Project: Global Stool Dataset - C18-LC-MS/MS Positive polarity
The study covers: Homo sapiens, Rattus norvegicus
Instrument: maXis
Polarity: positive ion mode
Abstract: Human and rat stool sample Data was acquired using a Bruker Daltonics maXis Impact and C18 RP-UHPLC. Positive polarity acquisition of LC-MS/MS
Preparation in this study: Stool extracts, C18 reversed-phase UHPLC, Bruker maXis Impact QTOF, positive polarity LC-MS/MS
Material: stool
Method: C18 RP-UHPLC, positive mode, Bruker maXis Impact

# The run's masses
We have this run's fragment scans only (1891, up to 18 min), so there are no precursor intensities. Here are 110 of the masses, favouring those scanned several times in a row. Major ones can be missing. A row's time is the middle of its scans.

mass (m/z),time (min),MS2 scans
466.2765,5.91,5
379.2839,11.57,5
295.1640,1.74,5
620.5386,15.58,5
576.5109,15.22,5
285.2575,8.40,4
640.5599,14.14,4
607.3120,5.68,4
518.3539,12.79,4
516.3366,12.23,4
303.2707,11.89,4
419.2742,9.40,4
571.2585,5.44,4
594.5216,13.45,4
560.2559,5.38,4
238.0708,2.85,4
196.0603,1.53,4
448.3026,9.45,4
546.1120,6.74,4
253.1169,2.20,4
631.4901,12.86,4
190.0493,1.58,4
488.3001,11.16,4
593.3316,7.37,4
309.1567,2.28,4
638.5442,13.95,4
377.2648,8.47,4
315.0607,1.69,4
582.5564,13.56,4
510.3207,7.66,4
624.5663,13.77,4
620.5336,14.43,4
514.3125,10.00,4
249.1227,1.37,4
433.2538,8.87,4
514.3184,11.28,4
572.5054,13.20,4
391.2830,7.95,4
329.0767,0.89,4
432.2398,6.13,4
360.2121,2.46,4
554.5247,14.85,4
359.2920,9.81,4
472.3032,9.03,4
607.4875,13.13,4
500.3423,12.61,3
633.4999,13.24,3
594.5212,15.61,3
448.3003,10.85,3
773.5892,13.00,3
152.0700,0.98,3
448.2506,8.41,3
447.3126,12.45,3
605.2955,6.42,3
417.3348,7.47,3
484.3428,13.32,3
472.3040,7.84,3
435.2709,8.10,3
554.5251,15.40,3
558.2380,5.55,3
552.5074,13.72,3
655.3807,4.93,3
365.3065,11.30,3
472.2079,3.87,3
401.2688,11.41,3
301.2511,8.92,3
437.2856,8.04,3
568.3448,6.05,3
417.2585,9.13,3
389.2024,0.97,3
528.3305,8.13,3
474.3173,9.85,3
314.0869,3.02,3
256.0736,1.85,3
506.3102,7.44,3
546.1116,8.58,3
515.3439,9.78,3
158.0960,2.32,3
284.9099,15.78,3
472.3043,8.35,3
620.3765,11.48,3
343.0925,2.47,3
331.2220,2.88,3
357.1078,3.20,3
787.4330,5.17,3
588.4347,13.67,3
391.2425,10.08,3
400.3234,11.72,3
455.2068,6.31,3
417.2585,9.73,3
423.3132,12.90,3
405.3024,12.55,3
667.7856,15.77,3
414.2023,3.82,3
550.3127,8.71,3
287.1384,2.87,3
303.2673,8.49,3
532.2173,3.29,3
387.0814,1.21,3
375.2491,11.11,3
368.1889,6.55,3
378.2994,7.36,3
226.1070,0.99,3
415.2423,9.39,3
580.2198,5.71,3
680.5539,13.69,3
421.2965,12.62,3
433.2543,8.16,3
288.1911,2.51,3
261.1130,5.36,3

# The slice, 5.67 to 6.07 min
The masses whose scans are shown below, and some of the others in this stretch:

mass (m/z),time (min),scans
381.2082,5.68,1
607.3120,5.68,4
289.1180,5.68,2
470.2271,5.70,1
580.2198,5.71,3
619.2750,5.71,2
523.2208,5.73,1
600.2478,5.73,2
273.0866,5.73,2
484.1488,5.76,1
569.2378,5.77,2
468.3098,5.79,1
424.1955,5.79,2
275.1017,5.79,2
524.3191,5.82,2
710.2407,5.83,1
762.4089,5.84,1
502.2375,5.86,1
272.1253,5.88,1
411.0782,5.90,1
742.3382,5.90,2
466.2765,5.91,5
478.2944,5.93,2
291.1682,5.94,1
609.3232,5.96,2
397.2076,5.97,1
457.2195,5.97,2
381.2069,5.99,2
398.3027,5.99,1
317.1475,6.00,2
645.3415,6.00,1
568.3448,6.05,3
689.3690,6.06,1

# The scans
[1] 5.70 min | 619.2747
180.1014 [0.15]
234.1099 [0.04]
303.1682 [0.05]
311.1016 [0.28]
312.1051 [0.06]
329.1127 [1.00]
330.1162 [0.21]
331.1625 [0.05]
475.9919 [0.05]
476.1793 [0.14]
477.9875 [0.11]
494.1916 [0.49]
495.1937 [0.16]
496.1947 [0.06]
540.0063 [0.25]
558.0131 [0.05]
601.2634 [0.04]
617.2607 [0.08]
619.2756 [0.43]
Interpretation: Ion C33H39N4O8+, likely [M+H]+ of C33H38N4O8; structure open. Class: Tetrapyrroles and derivatives.
Annotated peaks:
  180.1014 C10H14NO2+
  303.1682 C17H23N2O3+
  311.1016 C17H15N2O4+
  329.1127 C17H17N2O5+
  331.1625 C18H23N2O4+
  476.1793 C26H26N3O6+
  601.2634 C33H37N4O7+
  619.2756 precursor

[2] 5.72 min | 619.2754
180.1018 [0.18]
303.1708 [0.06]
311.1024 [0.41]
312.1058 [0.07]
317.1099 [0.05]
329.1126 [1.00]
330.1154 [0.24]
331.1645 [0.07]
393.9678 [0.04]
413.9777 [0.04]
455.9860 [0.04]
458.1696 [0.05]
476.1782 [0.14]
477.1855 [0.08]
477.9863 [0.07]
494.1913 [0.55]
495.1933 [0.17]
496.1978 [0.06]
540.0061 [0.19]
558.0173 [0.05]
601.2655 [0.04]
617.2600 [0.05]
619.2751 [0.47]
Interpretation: Ion C33H39N4O8+, likely [M+H]+ of C33H38N4O8; structure open. Class: Tetrapyrroles and derivatives.
Annotated peaks:
  180.1018 C10H14NO2+
  311.1024 C17H15N2O4+
  329.1126 C17H17N2O5+
  331.1645 C18H23N2O4+
  458.1696 C26H24N3O5+
  476.1782 C26H26N3O6+
  477.1855 C28H29O7+
  601.2655 C33H37N4O7+
  619.2751 precursor

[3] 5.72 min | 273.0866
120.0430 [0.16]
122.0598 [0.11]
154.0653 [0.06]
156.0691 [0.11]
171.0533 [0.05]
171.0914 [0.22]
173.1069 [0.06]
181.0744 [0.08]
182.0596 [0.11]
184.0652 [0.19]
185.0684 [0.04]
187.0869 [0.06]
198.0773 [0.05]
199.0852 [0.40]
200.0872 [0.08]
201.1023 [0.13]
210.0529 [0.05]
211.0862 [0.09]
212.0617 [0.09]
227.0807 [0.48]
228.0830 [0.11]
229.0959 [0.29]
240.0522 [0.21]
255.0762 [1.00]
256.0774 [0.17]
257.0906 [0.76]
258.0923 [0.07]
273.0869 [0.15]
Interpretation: Ion C14H13N2O4+, likely [M+H]+ of C14H12N2O4; structure open.
Annotated peaks:
  120.0430 C7H6NO+
  122.0598 C7H8NO+
  154.0653 C11H8N+
  171.0914 C11H11N2+
  173.1069 C11H13N2+
  181.0744 C12H9N2+
  182.0596 C12H8NO+
  187.0869 C11H11N2O+
  199.0852 C12H11N2O+
  201.1023 C12H13N2O+
  210.0529 C13H8NO2+
  211.0862 C13H11N2O+
  227.0807 C13H11N2O2+
  229.0959 C13H13N2O2+
  240.0522 C13H8N2O3+•
  255.0762 C14H11N2O3+
  273.0869 precursor

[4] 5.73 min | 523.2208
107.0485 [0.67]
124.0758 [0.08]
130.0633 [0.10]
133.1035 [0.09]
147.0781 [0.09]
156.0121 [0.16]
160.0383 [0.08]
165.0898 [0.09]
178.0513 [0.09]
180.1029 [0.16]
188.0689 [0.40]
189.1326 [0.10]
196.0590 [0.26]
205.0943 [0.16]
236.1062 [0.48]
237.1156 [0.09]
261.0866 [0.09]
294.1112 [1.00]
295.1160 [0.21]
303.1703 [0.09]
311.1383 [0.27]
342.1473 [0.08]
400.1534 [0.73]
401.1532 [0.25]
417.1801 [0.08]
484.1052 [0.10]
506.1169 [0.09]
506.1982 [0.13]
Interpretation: Low-mass fragments fit 124.0758 C7H10NO+. Tentative formulas, best first: C24H35N4O7S+, score 0.25.

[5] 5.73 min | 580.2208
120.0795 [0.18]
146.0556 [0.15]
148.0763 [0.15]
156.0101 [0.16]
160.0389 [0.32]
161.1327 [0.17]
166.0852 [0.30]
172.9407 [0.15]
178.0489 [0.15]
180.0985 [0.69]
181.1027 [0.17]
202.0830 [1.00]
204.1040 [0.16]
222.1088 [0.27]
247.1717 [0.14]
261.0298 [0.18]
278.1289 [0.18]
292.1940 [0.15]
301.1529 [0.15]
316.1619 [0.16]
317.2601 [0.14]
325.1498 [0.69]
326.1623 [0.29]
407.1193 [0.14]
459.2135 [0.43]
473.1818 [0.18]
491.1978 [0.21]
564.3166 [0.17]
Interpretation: Low-mass fragments fit 161.1327 C12H17+, 120.0795 C8H10N+.

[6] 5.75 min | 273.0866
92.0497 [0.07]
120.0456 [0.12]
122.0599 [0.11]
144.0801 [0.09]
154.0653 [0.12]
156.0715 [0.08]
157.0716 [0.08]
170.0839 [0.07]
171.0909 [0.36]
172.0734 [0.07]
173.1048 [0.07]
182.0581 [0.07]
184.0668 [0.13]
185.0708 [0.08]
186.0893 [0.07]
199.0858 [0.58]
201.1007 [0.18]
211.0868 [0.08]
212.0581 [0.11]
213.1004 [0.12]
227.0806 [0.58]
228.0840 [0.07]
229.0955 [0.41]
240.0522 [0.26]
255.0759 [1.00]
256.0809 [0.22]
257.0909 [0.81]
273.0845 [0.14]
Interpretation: Ion C14H13N2O4+, likely [M+H]+ of C14H12N2O4; structure open.
Annotated peaks:
  92.0497 C6H6N+
  122.0599 C7H8NO+
  144.0801 C10H10N+
  154.0653 C11H8N+
  171.0909 C11H11N2+
  182.0581 C12H8NO+
  185.0708 C11H9N2O+
  186.0893 C12H12NO+
  199.0858 C12H11N2O+
  201.1007 C12H13N2O+
  211.0868 C13H11N2O+
  212.0581 C12H8N2O2+•
  227.0806 C13H11N2O2+
  229.0955 C13H13N2O2+
  240.0522 C13H8N2O3+•
  255.0759 C14H11N2O3+
  273.0845 precursor

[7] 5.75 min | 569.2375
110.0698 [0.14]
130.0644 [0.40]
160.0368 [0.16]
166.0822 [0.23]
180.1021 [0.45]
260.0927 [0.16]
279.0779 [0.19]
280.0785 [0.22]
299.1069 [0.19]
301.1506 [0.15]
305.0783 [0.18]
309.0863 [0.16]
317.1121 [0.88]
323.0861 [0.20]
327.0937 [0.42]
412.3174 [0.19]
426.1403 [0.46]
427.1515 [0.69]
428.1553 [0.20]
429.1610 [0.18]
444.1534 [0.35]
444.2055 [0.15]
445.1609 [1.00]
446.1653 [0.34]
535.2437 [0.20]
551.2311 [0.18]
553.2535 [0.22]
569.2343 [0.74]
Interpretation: Low-mass fragments fit 130.0644 C9H8N+.

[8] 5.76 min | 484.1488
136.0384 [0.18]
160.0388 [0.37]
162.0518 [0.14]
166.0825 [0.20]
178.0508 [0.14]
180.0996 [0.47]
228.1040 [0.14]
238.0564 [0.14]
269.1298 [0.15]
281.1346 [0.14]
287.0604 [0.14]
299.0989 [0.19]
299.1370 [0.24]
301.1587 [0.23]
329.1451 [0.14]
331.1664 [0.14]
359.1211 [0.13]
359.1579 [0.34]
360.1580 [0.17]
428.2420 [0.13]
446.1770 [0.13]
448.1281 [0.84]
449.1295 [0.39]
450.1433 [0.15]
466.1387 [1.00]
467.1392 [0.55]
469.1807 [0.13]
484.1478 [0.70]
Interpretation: Best ion formula, uncertain: C27H22N3O6+.

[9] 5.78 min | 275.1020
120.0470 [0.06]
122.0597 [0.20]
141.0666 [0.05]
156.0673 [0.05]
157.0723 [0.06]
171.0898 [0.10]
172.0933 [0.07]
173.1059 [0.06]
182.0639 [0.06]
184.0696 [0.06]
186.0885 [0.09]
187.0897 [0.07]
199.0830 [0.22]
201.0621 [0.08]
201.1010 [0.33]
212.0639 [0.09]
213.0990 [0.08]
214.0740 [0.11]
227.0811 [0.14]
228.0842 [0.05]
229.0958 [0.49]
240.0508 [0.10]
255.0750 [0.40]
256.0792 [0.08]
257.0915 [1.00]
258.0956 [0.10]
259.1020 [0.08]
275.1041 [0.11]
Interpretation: Ion C14H15N2O4+, likely [M+H]+ of C14H14N2O4; structure open.
Annotated peaks:
  122.0597 C7H8NO+
  171.0898 C11H11N2+
  173.1059 C11H13N2+
  201.1010 C12H13N2O+
  214.0740 C12H10N2O2+•
  227.0811 C13H11N2O2+
  229.0958 C13H13N2O2+
  257.0915 C14H13N2O3+
  275.1041 precursor

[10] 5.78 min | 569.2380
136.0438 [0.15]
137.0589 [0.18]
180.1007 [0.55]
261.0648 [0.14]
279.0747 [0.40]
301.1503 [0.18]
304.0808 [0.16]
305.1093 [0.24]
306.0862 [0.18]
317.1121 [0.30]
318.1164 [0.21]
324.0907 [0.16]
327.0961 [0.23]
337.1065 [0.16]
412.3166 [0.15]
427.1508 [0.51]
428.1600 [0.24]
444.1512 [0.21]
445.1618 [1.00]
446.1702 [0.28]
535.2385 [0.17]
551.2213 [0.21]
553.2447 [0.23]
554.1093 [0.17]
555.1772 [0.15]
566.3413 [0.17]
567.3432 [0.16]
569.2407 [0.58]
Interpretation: Unknown.

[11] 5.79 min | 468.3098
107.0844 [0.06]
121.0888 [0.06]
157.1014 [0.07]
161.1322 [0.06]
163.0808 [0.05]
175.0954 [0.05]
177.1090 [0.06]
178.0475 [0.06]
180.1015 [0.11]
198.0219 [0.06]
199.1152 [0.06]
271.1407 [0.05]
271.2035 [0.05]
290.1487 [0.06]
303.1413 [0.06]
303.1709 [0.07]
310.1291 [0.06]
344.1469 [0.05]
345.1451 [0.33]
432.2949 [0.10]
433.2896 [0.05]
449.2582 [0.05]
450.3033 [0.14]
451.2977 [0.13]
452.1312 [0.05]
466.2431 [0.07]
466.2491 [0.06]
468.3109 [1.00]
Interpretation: Low-mass fragments fit 161.1322 C12H17+, 157.1014 C12H13+, 107.0844 C8H11+.

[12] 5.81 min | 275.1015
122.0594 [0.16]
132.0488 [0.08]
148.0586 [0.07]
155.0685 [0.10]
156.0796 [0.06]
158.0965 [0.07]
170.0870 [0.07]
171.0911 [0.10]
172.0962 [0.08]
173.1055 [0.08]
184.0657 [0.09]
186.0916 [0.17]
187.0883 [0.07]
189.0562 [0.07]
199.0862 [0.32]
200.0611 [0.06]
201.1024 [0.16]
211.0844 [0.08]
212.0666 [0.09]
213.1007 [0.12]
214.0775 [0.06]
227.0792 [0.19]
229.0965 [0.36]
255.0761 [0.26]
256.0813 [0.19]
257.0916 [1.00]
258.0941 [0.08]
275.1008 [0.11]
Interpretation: Ion C14H15N2O4+, likely [M+H]+ of C14H14N2O4; structure open.
Annotated peaks:
  122.0594 C7H8NO+
  155.0685 C8H11O3+
  156.0796 C11H10N+
  158.0965 C11H12N+
  171.0911 C11H11N2+
  173.1055 C11H13N2+
  186.0916 C12H12NO+
  199.0862 C12H11N2O+
  201.1024 C12H13N2O+
  211.0844 C13H11N2O+
  213.1007 C13H13N2O+
  227.0792 C13H11N2O2+
  229.0965 C13H13N2O2+
  257.0916 C14H13N2O3+
  275.1008 precursor

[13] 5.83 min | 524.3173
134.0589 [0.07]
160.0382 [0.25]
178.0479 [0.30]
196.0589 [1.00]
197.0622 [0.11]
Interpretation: Best ion formula, uncertain: C28H46NO8+.
Annotated peaks:
  134.0589 C8H8NO+
  160.0382 C9H6NO2+
  178.0479 C9H8NO3+
  196.0589 C9H10NO4+

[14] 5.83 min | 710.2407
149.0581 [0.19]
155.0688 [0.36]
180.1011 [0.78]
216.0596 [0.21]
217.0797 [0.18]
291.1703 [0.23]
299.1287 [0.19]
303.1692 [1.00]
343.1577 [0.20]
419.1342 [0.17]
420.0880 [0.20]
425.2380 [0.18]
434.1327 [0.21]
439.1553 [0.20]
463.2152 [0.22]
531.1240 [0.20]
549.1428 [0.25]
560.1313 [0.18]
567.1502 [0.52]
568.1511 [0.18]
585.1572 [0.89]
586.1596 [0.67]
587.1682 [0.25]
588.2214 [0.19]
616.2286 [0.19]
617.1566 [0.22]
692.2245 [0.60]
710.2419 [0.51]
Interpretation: Tentative formulas, best first: C34H41NNaO14+, score 0.11.

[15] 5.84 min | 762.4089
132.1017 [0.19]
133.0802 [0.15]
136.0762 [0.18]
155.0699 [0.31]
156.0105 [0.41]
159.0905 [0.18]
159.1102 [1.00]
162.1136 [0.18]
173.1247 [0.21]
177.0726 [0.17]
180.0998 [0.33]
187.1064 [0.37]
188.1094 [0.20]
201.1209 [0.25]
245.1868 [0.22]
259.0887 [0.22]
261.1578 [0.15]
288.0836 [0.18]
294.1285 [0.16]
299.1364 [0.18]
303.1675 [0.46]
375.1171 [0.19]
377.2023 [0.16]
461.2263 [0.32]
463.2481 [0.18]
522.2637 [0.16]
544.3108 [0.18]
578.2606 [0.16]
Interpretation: Low-mass fragments fit 159.0905 C10H11N2+, 155.0699 C8H11O3+, 132.1017 C6H14NO2+.

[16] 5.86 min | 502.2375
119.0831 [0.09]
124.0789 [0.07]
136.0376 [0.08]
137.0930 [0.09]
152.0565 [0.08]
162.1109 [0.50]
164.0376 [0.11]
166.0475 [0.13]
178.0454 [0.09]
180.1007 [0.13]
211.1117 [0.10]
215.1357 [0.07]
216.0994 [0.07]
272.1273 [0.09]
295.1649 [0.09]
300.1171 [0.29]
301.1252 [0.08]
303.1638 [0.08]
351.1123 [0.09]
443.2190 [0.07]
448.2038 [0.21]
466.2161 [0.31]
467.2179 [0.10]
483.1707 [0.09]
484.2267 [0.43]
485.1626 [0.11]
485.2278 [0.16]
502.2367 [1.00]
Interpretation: Losses from the precursor: H2O to 484.2267, 2 H2O to 466.2161, 3 H2O to 448.2038.

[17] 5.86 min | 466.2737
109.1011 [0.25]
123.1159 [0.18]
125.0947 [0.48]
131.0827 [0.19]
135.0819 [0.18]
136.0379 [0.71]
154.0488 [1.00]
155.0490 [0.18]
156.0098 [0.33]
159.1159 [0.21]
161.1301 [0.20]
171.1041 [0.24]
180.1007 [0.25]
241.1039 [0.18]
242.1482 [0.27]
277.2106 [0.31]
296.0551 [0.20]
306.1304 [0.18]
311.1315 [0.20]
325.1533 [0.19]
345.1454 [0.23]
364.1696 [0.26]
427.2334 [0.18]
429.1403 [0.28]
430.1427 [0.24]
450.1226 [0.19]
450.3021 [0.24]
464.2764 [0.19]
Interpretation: Low-mass fragments fit 159.1159 C12H15+, 123.1159 C9H15+, 109.1011 C8H13+.

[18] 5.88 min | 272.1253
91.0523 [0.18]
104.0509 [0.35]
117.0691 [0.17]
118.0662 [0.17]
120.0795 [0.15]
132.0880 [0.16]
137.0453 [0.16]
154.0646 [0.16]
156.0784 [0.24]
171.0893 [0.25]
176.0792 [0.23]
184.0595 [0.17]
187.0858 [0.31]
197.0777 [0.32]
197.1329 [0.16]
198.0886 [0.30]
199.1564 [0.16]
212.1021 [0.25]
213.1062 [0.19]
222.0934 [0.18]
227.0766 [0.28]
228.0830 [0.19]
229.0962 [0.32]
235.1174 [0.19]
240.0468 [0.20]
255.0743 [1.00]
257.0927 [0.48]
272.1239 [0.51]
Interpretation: Low-mass fragments fit 120.0795 C8H10N+, 117.0691 C9H9+.

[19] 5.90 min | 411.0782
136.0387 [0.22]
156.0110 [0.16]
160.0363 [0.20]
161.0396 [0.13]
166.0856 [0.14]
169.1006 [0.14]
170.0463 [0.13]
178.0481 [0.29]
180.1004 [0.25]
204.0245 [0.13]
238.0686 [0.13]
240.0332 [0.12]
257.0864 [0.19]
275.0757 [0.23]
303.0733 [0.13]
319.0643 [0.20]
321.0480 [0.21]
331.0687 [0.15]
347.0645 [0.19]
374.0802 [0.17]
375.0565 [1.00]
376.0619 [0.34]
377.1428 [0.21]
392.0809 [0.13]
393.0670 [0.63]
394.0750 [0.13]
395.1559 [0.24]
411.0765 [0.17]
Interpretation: Losses from the precursor: H2O to 393.0670, 2 H2O to 375.0565. Low-mass fragments fit 169.1006 C13H13+.

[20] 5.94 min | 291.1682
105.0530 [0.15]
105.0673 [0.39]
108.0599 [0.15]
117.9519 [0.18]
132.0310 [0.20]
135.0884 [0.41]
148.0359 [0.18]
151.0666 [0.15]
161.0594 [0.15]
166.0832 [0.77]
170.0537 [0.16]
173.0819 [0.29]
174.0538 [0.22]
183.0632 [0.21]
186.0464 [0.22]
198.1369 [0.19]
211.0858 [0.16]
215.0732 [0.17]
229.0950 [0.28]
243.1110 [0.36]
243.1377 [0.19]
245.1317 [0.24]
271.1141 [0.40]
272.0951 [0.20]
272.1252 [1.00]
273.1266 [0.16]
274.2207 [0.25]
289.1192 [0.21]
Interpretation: Best ion formula, uncertain: C16H23N2O3+. A better scan would help confirm this. Much of the strong signal is not assigned to this ion.

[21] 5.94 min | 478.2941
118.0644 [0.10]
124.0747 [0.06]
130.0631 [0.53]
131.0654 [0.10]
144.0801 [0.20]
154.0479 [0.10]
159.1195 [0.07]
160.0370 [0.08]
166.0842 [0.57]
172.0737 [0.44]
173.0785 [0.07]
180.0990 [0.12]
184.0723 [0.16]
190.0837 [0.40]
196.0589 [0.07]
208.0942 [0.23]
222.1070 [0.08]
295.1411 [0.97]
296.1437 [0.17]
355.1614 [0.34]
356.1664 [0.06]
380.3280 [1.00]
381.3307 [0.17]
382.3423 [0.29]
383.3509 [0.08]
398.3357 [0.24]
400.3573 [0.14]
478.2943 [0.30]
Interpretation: Losses from the precursor: SO3 to 398.3357. Low-mass fragments fit 144.0801 C10H10N+, 118.0644 C8H8N+.

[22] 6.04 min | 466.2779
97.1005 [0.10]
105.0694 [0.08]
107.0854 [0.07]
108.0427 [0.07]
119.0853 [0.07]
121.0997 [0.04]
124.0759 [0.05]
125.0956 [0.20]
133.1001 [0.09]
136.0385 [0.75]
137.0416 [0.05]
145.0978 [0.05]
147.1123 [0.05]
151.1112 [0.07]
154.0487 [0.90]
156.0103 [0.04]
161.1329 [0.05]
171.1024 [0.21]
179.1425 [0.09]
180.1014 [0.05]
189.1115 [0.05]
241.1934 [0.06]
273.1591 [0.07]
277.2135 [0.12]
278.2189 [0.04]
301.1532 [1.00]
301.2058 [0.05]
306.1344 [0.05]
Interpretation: Ion C25H40NO7+, likely [M+H]+ of C25H39NO7; structure open.
Annotated peaks:
  97.1005 C7H13+
  105.0694 C8H9+
  107.0854 C8H11+
  119.0853 C9H11+
  121.0997 C9H13+
  124.0759 C7H10NO+
  125.0956 C8H13O+
  133.1001 C10H13+
  136.0385 C7H6NO2+
  151.1112 C10H15O+
  154.0487 C7H8NO3+
  171.1024 C12H13N+•
  179.1425 C12H19O+
  180.1014 C10H14NO2+
  189.1115 C9H17O4+
  241.1934 C18H25+
  277.2135 C18H29O2+

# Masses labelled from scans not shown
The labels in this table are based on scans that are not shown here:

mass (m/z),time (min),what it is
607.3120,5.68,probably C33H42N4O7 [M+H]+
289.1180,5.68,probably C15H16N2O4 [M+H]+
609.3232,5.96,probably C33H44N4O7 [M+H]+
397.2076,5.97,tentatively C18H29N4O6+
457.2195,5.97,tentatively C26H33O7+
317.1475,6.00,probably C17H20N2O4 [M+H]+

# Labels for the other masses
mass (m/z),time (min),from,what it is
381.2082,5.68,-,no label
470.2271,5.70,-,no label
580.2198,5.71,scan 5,no label
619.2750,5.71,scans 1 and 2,probably C33H38N4O8 [M+H]+
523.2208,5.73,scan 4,no label
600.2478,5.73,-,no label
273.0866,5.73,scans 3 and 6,probably C14H12N2O4 [M+H]+
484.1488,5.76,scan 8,tentatively C27H22N3O6+
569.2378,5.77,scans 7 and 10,no label
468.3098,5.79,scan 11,no label
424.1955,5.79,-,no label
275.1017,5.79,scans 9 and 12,probably C14H14N2O4 [M+H]+
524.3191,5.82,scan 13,tentatively C28H46NO8+
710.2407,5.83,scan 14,no label
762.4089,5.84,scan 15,no label
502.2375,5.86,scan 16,no label
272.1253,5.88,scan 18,no label
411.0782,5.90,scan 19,no label
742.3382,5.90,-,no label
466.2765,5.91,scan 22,probably C25H39NO7 [M+H]+
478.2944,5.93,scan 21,no label
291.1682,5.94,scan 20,tentatively C16H23N2O3+ (the spectrum may be mixed)
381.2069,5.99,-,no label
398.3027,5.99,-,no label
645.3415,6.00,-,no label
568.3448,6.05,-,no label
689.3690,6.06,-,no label